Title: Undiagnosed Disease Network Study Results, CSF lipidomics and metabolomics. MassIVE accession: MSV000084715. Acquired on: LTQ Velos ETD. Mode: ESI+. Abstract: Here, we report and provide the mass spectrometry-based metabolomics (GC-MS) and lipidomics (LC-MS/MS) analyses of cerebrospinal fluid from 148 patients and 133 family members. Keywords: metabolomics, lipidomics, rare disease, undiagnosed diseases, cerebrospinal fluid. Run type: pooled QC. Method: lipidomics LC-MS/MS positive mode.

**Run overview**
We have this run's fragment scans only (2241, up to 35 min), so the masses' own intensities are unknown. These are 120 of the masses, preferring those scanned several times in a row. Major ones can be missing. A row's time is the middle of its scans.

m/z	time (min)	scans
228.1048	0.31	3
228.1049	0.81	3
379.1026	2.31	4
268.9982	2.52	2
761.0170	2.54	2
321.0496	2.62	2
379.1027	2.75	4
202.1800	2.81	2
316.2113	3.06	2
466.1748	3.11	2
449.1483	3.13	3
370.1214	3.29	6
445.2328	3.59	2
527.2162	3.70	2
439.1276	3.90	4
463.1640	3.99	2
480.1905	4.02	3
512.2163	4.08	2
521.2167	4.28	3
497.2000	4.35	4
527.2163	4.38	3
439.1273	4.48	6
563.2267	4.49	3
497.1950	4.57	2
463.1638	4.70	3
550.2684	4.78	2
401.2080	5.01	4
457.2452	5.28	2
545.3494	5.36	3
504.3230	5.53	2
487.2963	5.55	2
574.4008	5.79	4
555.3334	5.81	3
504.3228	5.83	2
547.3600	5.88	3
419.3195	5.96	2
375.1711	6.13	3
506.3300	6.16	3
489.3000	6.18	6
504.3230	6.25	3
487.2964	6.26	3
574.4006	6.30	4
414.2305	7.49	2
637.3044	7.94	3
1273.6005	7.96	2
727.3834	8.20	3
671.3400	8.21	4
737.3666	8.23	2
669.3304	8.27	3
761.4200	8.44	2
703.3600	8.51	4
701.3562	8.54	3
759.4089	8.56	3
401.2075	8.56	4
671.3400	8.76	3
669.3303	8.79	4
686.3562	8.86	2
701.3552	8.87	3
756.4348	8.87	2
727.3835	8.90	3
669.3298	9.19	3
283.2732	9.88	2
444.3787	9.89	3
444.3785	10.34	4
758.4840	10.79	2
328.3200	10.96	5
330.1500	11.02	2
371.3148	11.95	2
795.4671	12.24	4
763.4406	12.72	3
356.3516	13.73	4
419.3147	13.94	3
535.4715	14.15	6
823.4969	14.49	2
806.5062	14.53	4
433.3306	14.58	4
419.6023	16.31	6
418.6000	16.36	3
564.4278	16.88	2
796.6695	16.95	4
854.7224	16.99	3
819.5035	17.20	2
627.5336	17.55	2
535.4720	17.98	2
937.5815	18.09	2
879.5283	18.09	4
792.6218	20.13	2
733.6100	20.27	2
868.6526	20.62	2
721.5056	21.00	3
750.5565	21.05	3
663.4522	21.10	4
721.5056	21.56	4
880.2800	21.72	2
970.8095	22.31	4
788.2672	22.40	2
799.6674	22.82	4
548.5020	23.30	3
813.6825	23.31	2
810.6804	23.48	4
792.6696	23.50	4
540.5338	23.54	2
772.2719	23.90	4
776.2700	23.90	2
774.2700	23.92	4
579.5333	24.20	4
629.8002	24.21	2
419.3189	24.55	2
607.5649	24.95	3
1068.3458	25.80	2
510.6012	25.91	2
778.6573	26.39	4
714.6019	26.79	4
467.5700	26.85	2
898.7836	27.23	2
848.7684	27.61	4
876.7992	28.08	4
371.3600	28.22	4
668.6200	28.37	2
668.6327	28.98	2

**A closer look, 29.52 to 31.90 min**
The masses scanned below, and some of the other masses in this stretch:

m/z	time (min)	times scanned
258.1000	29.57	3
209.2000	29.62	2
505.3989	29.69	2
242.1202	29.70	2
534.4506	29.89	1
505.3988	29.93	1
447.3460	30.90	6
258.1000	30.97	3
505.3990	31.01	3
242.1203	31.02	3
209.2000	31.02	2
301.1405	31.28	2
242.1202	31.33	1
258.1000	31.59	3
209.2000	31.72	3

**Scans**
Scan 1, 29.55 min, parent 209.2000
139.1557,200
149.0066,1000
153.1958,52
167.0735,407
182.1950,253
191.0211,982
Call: Ion formula probably C13H25N2+. This scan alone may not settle the call. Much of the strong signal is not assigned to this ion.

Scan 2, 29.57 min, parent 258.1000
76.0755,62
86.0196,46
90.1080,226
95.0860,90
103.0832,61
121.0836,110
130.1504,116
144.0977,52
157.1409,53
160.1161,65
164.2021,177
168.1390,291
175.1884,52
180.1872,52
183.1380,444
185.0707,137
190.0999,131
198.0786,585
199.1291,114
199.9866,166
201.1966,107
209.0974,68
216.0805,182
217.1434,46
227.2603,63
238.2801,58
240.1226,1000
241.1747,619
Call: Precursor loses C2H4O2 to 198.0786. Fragments with one fitting formula: 95.0860 C7H11+, 76.0755 C3H10NO+. Formula: undetermined. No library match.

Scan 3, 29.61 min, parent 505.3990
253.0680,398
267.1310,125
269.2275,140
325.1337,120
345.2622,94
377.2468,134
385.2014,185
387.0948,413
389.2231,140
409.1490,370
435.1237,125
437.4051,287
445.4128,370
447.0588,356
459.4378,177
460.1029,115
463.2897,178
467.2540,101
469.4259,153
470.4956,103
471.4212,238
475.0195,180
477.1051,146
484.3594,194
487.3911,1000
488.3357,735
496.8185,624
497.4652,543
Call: Ion formula probably C30H53N2O4+.

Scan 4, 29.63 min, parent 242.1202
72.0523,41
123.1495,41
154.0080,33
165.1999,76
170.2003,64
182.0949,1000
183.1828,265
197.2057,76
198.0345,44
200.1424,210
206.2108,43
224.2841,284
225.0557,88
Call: Ion formula probably C12H20NO2S+. This scan alone may not settle the call. Much of the strong signal is not assigned to this ion.

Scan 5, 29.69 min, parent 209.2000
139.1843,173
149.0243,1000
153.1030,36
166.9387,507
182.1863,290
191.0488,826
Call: Ion formula probably C13H25N2+. This scan alone may not settle the call. Much of the strong signal is not assigned to this ion.

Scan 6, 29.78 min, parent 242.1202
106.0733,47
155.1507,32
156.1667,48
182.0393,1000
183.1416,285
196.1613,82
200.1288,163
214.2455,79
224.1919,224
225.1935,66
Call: Ion formula probably C12H20NO2S+. This scan alone may not settle the call.
Assigned peaks:
- 182.0393: C9H10O2S+•

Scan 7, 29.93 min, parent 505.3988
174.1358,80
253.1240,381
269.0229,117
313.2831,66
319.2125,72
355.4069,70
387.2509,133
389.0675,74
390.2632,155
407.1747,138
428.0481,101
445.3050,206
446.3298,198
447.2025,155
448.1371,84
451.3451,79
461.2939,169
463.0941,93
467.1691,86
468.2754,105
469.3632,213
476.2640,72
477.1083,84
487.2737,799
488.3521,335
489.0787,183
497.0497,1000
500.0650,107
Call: Ion formula probably C30H53N2O4+. This scan alone may not settle the call.

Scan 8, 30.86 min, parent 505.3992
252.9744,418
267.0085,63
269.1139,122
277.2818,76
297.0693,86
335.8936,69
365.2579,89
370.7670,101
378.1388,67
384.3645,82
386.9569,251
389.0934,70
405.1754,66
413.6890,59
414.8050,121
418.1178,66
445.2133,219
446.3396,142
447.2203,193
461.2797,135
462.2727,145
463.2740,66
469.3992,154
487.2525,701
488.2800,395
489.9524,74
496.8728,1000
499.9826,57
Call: Ion formula probably C30H53N2O4+. This scan alone may not settle the call. Much of the strong signal is not assigned to this ion.

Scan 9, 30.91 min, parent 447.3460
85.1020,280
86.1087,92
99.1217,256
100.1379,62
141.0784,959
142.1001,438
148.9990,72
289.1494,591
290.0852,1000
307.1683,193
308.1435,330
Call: Ion formula probably C28H47O4+. This scan alone may not settle the call. Much of the strong signal is not assigned to this ion.

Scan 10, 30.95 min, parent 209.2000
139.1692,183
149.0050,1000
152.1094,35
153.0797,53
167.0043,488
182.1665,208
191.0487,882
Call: Ion formula probably C13H25N2+. This scan alone may not settle the call. Much of the strong signal is not assigned to this ion.

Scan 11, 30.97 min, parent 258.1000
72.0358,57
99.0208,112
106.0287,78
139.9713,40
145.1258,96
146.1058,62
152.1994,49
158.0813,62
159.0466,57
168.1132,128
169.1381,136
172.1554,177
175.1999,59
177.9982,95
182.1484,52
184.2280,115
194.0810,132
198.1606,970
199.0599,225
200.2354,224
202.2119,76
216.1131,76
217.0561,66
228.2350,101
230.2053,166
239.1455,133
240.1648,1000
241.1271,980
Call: Fragments with one fitting formula: 168.1132 C8H14N3O+. Formula: undetermined. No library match.

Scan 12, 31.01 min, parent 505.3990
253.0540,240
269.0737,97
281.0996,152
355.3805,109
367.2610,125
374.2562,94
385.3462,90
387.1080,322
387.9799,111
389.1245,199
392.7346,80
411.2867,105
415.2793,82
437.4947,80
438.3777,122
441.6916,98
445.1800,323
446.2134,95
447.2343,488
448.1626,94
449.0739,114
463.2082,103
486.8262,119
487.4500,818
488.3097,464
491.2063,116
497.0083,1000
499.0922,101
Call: Ion formula probably C30H53N2O4+. This scan alone may not settle the call. Much of the strong signal is not assigned to this ion.

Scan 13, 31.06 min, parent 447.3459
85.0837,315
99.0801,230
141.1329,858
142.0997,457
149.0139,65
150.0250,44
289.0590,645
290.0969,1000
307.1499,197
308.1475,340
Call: Ion formula probably C28H47O4+. Much of the strong signal is not assigned to this ion.

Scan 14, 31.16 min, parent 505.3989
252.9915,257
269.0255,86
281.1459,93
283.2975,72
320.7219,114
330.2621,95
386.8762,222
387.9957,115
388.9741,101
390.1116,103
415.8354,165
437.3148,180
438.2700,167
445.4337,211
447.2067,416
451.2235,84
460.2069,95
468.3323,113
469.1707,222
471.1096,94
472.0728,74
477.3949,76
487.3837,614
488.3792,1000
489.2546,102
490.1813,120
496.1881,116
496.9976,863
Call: Ion formula probably C30H53N2O4+. This scan alone may not settle the call.

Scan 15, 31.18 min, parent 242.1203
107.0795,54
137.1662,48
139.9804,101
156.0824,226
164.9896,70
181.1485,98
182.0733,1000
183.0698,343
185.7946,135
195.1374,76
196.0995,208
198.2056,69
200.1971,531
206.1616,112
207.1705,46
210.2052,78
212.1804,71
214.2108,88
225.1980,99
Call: Ion formula probably C12H20NO2S+. This scan alone may not settle the call. Much of the strong signal is not assigned to this ion.

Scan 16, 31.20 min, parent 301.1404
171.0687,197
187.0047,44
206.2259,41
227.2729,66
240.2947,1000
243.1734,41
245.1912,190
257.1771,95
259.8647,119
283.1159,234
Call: Ion formula probably C16H22NaO4+. This scan alone may not settle the call.

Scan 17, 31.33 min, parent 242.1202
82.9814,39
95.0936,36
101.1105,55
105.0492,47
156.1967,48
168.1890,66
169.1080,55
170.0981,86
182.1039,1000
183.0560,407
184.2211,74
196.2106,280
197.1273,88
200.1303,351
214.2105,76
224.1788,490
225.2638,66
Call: Ion formula probably C12H20NO2S+. This scan alone may not settle the call. Much of the strong signal is not assigned to this ion.

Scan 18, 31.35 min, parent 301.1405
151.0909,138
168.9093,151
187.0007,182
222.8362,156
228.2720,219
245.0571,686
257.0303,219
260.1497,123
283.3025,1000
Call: Ion formula probably C16H22NaO4+. This scan alone may not settle the call.

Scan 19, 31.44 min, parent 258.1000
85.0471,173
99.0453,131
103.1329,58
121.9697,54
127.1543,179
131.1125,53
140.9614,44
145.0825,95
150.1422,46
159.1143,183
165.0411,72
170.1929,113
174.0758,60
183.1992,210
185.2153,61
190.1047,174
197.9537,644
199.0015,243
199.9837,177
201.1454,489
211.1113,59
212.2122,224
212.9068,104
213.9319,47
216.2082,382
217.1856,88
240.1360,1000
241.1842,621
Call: Fragments with one fitting formula: 165.0411 C6H5N4O2+. Formula: undetermined. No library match.

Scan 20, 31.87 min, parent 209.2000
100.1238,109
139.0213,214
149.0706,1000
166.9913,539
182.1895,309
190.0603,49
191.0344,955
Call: Precursor loses HCN to 182.1895. Formula: undetermined. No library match.

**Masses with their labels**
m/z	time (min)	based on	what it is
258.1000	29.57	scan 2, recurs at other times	not assigned (perhaps background, or a peak's tail)
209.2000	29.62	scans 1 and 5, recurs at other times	tentatively C13H25N2+ (the spectrum may be mixed) (perhaps background, or a peak's tail)
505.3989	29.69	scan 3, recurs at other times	tentatively C30H53N2O4+ (perhaps background, or a peak's tail)
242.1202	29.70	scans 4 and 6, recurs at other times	tentatively C12H20NO2S+ (the spectrum may be mixed) (perhaps background, or a peak's tail)
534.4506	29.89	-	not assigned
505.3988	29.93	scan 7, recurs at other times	tentatively C30H53N2O4+ (perhaps background, or a peak's tail)
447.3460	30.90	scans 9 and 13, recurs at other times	tentatively C28H47O4+ (the spectrum may be mixed) (perhaps background, or a peak's tail)
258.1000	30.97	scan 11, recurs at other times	not assigned (perhaps background, or a peak's tail)
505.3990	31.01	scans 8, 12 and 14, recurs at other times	tentatively C30H53N2O4+ (the spectrum may be mixed) (perhaps background, or a peak's tail)
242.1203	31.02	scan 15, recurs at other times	tentatively C12H20NO2S+ (the spectrum may be mixed) (perhaps background, or a peak's tail)
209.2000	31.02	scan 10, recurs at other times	tentatively C13H25N2+ (the spectrum may be mixed) (perhaps background, or a peak's tail)
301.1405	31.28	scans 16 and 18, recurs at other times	tentatively C16H22NaO4+ (perhaps background, or a peak's tail)
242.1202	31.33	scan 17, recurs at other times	tentatively C12H20NO2S+ (the spectrum may be mixed) (perhaps background, or a peak's tail)
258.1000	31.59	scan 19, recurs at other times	not assigned (perhaps background, or a peak's tail)
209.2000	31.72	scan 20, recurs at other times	not assigned (perhaps background, or a peak's tail)